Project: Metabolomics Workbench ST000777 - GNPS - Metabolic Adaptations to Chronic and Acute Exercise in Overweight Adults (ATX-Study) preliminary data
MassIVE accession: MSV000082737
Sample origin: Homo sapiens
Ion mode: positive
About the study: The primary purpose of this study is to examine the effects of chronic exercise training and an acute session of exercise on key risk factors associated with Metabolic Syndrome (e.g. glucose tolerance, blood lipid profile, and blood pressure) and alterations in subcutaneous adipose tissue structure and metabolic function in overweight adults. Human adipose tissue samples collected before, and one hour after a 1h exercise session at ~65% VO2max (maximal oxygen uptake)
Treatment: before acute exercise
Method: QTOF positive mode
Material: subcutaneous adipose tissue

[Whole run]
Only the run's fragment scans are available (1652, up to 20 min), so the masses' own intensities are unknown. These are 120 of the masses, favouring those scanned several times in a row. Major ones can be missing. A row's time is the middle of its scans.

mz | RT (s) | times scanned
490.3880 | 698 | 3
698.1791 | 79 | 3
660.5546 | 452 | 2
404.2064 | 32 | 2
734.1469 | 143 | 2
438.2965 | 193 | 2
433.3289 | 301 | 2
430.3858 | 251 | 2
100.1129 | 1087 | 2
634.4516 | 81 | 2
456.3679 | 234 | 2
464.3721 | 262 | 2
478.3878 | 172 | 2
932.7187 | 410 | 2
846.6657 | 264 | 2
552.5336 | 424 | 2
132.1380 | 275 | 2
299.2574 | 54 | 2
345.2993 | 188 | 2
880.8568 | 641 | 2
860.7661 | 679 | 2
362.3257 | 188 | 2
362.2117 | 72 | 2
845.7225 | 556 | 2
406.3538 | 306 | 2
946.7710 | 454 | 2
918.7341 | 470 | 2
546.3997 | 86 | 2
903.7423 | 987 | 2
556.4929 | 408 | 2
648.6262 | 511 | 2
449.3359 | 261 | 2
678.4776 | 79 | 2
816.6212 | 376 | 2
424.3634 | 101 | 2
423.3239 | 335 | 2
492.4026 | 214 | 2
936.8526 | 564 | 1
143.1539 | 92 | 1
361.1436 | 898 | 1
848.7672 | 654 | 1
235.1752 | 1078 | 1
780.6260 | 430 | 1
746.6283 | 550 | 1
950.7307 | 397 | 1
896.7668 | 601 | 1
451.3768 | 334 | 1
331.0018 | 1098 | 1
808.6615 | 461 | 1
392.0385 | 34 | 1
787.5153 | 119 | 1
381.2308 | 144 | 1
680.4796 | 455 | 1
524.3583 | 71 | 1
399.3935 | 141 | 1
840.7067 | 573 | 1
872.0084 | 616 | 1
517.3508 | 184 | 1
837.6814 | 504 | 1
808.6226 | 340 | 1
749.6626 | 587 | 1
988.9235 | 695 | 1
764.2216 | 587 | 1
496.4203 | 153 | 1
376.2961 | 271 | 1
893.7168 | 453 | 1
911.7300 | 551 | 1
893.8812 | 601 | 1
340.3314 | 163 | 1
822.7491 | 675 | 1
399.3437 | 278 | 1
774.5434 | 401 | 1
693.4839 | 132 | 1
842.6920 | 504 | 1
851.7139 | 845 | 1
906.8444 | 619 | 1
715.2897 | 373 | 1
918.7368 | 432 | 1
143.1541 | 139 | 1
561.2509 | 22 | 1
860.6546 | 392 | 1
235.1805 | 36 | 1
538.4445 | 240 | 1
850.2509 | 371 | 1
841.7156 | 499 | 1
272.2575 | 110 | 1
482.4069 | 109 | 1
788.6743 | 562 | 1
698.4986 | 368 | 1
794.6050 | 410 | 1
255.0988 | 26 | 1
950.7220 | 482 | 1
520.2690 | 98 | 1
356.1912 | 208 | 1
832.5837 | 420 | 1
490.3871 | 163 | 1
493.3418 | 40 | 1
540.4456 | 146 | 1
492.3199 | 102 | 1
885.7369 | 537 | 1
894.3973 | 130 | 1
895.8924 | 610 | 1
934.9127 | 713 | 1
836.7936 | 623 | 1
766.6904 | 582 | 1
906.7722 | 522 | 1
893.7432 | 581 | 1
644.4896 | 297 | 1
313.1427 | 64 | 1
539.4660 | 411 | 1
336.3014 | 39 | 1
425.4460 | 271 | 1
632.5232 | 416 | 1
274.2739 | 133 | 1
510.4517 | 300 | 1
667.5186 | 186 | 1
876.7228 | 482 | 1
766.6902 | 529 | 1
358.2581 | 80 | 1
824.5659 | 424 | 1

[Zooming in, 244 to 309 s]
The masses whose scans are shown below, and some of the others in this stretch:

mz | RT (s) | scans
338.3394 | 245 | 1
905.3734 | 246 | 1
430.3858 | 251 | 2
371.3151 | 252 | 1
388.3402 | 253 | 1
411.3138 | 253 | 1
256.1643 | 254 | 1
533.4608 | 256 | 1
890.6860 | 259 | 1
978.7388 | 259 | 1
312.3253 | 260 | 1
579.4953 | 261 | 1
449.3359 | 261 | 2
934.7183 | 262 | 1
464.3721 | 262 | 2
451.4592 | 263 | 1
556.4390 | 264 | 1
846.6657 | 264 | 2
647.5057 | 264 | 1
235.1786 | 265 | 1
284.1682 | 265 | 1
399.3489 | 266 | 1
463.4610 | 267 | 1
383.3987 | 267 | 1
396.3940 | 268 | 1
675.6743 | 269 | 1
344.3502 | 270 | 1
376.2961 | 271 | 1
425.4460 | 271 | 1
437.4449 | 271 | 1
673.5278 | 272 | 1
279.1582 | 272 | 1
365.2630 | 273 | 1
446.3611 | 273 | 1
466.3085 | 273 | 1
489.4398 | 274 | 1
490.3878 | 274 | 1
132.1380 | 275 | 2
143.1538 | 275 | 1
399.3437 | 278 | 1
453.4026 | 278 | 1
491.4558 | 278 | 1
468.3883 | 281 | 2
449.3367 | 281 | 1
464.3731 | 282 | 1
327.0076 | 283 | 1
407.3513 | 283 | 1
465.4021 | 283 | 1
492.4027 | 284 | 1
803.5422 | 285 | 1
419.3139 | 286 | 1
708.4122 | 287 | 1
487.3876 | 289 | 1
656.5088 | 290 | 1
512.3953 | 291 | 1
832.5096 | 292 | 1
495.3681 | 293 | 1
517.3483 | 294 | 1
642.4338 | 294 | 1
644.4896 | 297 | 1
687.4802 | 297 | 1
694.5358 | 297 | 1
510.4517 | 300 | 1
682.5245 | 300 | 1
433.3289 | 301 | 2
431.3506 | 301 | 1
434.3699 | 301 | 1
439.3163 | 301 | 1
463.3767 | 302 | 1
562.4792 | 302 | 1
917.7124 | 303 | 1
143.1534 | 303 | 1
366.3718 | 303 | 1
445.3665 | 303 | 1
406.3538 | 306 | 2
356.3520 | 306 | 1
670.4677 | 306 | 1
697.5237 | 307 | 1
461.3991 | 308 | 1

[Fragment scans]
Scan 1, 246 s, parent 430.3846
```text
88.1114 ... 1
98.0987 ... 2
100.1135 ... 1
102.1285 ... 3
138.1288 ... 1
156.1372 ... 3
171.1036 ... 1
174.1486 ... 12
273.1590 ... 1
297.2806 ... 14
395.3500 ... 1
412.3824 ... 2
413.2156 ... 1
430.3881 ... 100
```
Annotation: Likely formula C25H51NO4 ([M+H]+, ion C25H52NO4+).
Assigned peaks: 88.1114 C5H14N+ | 102.1285 C6H16N+ | 174.1486 C9H20NO2+ | 297.2806 C19H37O2+ (loss of C6H15NO2) | 395.3500 C25H47O3+ (loss of H2O + NH3) | 430.3881 C25H52NO4+ precursor
Candidates for C25H51NO4 [M+H]+, with the chance of each: CCCCCCCCCCCCCCCC(=O)OC(C)CN(CC(C)O)CC(C)O (in silico) 0.17 | none of these 0.83

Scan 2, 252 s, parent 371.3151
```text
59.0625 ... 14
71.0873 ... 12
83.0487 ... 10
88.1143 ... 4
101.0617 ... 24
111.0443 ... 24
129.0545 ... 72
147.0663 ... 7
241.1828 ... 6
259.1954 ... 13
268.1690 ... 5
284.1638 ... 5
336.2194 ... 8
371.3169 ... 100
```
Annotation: Composition C22H43O4+; not identified further. Another ion of the same compound would help confirm this.
Assigned peaks: 83.0487 C5H7O+ | 111.0443 C6H7O2+ | 129.0545 C6H9O3+ | 371.3169 C22H43O4+ precursor

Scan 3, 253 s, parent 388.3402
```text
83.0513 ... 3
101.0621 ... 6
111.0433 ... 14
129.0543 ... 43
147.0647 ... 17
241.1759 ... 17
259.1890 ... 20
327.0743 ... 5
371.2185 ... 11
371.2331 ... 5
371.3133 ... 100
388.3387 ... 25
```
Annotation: [M+NH4]+ of C22H42O4, probably Di(2-ethylhexyl) adipate, CCCCC(CC)COC(=O)CCCCC(=O)OCC(CC)CCCC.
Assigned peaks: 111.0433 C6H7O2+ | 129.0543 C6H9O3+ | 147.0647 C6H11O4+ | 259.1890 C14H27O4+ (*OC(=O)CCCCC(=O)OCC(CC)CCCC) | 371.3133 C22H43O4+ (loss of NH3) | 388.3387 C22H46NO4+ precursor
Candidates for C22H42O4 [M+NH4]+, with the chance of each: Di(2-ethylhexyl) adipate, CCCCC(CC)COC(=O)CCCCC(=O)OCC(CC)CCCC 0.84 | Dioctyl adipate, CCCCCCCCOC(=O)CCCCC(=O)OCCCCCCCC 0.07 | none of these 0.09

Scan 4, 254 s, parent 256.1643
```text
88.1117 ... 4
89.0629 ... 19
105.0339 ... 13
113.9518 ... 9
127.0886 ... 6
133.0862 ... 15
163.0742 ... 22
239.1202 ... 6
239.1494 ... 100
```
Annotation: Tentative composition C12H22N3O3+. This spectrum alone may not be enough to confirm it. Some main peaks are unassigned, so the spectrum may be mixed.

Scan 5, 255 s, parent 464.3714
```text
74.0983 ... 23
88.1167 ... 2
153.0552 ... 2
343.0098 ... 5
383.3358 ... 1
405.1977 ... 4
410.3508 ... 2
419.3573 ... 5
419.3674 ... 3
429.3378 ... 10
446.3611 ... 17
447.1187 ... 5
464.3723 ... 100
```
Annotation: Tentative composition C28H50NO4+.

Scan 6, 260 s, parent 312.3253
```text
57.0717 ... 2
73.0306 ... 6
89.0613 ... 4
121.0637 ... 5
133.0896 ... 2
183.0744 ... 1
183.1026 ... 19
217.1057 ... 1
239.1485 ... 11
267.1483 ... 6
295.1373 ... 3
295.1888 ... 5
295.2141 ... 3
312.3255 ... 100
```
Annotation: Tentative composition C20H42NO+. This spectrum alone may not be enough to confirm it.

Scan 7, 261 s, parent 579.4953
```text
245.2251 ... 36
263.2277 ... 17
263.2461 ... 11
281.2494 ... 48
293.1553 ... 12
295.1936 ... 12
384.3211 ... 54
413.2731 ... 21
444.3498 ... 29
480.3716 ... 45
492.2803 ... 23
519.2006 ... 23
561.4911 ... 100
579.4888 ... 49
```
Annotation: Tentative composition C36H67O5+.

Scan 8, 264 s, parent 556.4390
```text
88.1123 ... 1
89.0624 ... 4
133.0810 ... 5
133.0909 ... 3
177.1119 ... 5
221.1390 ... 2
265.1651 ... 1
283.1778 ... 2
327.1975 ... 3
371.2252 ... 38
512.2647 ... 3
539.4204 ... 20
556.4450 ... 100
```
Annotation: [M+NH4]+ of C28H58O9; probably Octaethylene glycol monododecyl ether, CCCCCCCCCCCCOCCOCCOCCOCCOCCOCCOCCOCCO or a near isomer. A better scan would help confirm this.
Assigned peaks: 177.1119 C8H17O4+ | 221.1390 C10H21O5+ | 371.2252 C16H35O9+ (loss of C12H27N) | 556.4450 C28H62NO9+ precursor

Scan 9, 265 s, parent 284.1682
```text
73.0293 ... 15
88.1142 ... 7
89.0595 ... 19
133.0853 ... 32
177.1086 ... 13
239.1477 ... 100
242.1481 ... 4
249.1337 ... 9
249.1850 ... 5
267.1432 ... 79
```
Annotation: Neutral losses: NH3 to 267.1432, CH3NO to 239.1477. Candidate ion formulas, none certain: C11H26NO7+ 0.52. Assuming C11H26NO7+: assigned ions: 267.1432 C11H23O7+, 249.1337 C11H21O6+, 239.1477 C10H23O6+, 133.0853 C6H13O3+, 89.0595 C4H9O2+, 73.0293 C3H5O2+.

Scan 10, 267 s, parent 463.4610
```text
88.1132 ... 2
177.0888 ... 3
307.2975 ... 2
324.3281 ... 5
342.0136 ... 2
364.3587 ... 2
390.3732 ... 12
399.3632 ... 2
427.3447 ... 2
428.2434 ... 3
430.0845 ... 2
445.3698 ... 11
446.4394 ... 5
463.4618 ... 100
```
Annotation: Tentative composition C30H59N2O+.

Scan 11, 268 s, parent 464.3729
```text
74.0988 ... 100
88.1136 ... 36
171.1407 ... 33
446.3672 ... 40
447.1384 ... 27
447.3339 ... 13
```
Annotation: Tentative composition C28H50NO4+. Another ion of the same compound would help confirm this.

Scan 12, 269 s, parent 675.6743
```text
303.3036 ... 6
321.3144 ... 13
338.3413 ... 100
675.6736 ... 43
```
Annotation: Composition C44H87N2O2+; not identified further.
Assigned peaks: 303.3036 C22H39+ | 321.3144 C22H41O+ | 338.3413 C22H44NO+ | 675.6736 C44H87N2O2+ precursor

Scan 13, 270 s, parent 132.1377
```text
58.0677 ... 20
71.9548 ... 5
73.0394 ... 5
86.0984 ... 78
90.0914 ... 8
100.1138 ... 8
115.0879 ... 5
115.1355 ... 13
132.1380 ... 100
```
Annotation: Composition C7H18NO+; not identified further. A better scan would help confirm this.

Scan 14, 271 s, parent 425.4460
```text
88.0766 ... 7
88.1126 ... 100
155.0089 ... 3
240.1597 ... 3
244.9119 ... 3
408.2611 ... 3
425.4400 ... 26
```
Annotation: By mass alone: 88.1126 C5H14N+, 88.0766 C4H10NO+. Candidate ion formulas, none certain: C27H57N2O+ 0.24.

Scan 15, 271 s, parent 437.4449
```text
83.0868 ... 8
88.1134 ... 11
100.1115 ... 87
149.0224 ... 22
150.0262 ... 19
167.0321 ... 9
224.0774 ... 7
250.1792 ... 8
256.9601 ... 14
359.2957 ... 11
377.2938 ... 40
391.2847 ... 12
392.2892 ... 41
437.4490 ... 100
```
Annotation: By mass alone: 100.1115 C6H14N+.

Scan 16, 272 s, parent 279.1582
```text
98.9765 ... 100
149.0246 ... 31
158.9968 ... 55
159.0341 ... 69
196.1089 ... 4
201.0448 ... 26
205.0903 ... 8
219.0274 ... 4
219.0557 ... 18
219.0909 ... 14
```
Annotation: Likely calcium adduct ion: CaC10H27N2O4+.

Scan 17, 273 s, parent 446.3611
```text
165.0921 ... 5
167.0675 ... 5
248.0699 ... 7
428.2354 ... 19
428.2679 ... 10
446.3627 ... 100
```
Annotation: Tentative composition C28H48NO3+.

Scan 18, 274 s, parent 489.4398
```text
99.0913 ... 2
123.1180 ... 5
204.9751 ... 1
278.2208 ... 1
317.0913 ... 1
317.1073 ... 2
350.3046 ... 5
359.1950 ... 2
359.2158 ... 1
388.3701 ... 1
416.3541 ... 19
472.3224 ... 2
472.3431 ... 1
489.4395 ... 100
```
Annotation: By mass alone: 99.0913 C5H11N2+. Candidate ion formulas, none certain: C31H57N2O2+ 0.37.

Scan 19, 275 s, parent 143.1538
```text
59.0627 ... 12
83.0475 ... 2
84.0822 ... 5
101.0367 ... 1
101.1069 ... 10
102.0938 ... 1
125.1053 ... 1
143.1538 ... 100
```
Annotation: Tentative composition C8H19N2+. Another ion of the same compound would help confirm this.

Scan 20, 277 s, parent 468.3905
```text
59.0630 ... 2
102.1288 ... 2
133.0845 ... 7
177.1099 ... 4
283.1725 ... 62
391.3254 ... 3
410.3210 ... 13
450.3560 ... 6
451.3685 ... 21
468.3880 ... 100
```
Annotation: Tentative composition C24H54NO7+. A better scan would help confirm this.

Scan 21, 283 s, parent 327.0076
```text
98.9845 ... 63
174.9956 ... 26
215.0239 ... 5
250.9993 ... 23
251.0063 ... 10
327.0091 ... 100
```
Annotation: Tentative composition C9H19Cl3O4P+.

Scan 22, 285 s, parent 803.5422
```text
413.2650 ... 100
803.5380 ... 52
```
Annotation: Tentative composition C48H76NaO8+.
Assigned peaks: 413.2650 C24H38NaO4+ | 803.5380 C48H76NaO8+ precursor

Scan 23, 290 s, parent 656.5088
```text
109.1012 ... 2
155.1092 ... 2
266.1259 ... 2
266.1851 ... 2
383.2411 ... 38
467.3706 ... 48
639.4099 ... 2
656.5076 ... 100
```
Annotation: Tentative composition C37H70NO8+.
Assigned peaks: 109.1012 C8H13+ | 383.2411 C21H35O6+ | 467.3706 C28H51O5+ (loss of C9H19NO3) | 656.5076 C37H70NO8+ precursor

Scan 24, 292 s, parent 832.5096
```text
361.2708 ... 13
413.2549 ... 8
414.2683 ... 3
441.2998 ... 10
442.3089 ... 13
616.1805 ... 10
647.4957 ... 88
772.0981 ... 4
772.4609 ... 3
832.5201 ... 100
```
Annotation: Likely formula C46H74NO10P ([M+H]+, ion C46H75NO10P+). Class: Glycerophospholipids.
Assigned peaks: 413.2549 C22H37O7+ | 832.5201 C46H75NO10P+ precursor

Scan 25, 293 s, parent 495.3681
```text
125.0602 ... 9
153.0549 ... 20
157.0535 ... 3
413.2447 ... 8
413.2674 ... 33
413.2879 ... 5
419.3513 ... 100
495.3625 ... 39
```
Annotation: Tentative composition C29H51O6+. Another ion of the same compound would help confirm this.
Assigned peaks: 125.0602 C7H9O2+ | 153.0549 C8H9O3+ | 413.2879 C23H41O6+ (loss of C6H10) | 419.3513 C27H47O3+ (loss of C2H4O3) | 495.3625 C29H51O6+ precursor

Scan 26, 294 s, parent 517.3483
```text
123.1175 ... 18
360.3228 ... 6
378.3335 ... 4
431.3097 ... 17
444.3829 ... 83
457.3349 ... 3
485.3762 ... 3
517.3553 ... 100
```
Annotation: Composition C29H50NaO6+; not identified further. Another ion of the same compound would help confirm this.

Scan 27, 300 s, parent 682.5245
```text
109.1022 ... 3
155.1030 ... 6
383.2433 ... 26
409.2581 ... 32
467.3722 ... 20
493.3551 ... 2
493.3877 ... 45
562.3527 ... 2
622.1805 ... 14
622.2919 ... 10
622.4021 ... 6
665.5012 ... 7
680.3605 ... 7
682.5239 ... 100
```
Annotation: Neutral losses: NH3 to 665.5012. Candidate ion formulas, none certain: C39H72NO8+ 0.73. Assuming C39H72NO8+: assigned product ions: 665.5012 C39H69O8+, 493.3877 C30H53O5+, 493.3551 C29H49O6+, 467.3722 C28H51O5+, 409.2581 C23H37O6+, 383.2433 C21H35O6+.

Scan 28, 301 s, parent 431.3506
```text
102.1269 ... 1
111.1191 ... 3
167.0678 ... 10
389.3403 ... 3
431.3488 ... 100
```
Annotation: Tentative composition C28H47O3+.

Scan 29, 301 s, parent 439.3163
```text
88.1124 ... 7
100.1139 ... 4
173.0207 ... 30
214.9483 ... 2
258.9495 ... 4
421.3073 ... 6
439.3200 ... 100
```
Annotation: Tentative composition C27H44NaO3+.
Assigned peaks: 173.0207 C8H6NaO3+ | 421.3073 C27H42NaO2+ (loss of H2O) | 439.3200 C27H44NaO3+ precursor

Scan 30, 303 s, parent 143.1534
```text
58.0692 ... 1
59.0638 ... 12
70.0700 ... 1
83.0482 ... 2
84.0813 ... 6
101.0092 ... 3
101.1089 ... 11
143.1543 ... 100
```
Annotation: Tentative composition C8H19N2+. This spectrum alone may not be enough to confirm it.

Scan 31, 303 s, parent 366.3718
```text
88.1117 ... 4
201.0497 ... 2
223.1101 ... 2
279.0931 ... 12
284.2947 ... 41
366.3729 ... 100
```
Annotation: [M+H]+ of C24H47NO; a weak lead is N-cyclohexyloctadecanamide, CCCCCCCCCCCCCCCCCC(=O)NC1CCCCC1 or something close to it.
Assigned peaks: 88.1117 C5H14N+ | 284.2947 C18H38NO+ (loss of C6H10) | 366.3729 C24H48NO+ precursor

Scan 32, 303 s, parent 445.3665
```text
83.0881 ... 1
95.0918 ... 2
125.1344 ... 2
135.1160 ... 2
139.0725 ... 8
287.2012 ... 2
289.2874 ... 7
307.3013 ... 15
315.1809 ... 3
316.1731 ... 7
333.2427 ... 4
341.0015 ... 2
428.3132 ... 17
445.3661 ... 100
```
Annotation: Tentative composition C29H49O3+. Another ion of the same compound would help confirm this.

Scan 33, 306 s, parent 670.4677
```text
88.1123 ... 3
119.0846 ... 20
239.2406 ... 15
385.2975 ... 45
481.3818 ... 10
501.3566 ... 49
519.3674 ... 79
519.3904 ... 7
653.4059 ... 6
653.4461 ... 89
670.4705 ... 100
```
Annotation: Tentative composition C40H64NO7+.
Assigned peaks: 119.0846 C9H11+ | 385.2975 C25H39NO2+• | 501.3566 C31H49O5+ (loss of C9H15NO2) | 519.3674 C31H51O6+ (loss of C9H13NO) | 670.4705 C40H64NO7+ precursor

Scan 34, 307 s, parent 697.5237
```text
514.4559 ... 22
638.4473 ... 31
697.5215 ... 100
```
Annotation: Composition C37H75N2NaO6P+; not identified further.

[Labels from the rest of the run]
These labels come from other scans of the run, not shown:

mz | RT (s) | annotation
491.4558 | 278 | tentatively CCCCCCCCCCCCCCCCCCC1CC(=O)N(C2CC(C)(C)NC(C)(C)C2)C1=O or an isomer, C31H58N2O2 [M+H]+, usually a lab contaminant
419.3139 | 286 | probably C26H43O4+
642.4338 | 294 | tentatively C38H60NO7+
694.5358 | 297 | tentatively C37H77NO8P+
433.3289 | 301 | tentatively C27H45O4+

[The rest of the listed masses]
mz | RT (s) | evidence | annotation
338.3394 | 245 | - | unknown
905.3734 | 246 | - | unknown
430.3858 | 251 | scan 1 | probably C25H51NO4 [M+H]+
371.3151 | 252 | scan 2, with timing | probably [M+H]+ of the molecule that gives 388.3402 (likely Di(2-ethylhexyl) adipate), usually a lab contaminant
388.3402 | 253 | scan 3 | likely Di(2-ethylhexyl) adipate, C22H42O4 [M+NH4]+, usually a lab contaminant
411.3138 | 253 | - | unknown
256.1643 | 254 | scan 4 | tentatively C12H22N3O3+ (the spectrum may be mixed)
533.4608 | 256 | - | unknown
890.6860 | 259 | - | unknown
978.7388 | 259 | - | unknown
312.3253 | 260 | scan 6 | tentatively C20H42NO+
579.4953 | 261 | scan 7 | tentatively C36H67O5+
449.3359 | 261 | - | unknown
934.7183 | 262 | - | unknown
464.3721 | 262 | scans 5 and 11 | tentatively C28H50NO4+
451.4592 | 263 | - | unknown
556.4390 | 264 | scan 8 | likely Octaethylene glycol monododecyl ether or an isomer, C28H58O9 [M+NH4]+, usually a lab contaminant
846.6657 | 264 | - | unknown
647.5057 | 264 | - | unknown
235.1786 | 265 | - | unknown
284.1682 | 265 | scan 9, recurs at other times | unknown (perhaps background, or a peak's tail)
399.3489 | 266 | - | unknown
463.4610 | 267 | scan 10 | tentatively C30H59N2O+
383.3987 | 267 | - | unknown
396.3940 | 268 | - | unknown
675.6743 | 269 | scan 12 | C44H87N2O2+
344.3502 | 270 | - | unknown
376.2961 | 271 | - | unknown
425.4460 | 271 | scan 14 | unknown
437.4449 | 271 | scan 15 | unknown
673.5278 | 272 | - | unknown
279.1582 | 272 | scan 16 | probably a calcium adduct ion
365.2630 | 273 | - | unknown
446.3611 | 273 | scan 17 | tentatively C28H48NO3+
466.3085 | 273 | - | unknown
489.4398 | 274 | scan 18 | unknown
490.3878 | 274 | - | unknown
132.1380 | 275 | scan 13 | probably C7H18NO+
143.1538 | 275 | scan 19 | tentatively C8H19N2+
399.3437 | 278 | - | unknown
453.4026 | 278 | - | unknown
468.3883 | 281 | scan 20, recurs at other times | tentatively C24H54NO7+ (perhaps background, or a peak's tail)
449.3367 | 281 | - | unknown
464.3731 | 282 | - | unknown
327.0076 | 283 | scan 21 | tentatively C9H19Cl3O4P+
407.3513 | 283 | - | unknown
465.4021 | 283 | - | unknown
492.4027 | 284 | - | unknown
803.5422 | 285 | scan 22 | tentatively C48H76NaO8+
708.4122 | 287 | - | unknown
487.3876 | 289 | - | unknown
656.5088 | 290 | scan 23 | tentatively C37H70NO8+
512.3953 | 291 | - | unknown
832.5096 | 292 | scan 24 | probably C46H74NO10P [M+H]+
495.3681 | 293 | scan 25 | tentatively C29H51O6+
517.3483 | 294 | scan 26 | probably C29H50NaO6+
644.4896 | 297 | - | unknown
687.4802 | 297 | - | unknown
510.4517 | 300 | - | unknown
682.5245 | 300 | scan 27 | unknown
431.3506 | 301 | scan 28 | tentatively C28H47O3+
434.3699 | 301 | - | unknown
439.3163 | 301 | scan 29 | tentatively C27H44NaO3+
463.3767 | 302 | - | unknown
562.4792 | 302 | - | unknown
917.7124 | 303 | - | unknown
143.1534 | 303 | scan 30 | tentatively C8H19N2+
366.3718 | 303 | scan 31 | tentatively N-cyclohexyloctadecanamide or an isomer, C24H47NO [M+H]+, usually a lab contaminant
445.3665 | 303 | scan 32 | tentatively C29H49O3+
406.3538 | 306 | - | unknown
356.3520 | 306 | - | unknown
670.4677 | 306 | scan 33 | tentatively C40H64NO7+
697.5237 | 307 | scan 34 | probably C37H75N2NaO6P+
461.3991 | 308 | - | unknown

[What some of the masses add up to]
- At 253 s, 2 masses probably come from one molecule, likely Di(2-ethylhexyl) adipate (C22H42O4), usually a lab contaminant: 388.3402 [M+NH4]+ and 371.3151 [M+H]+.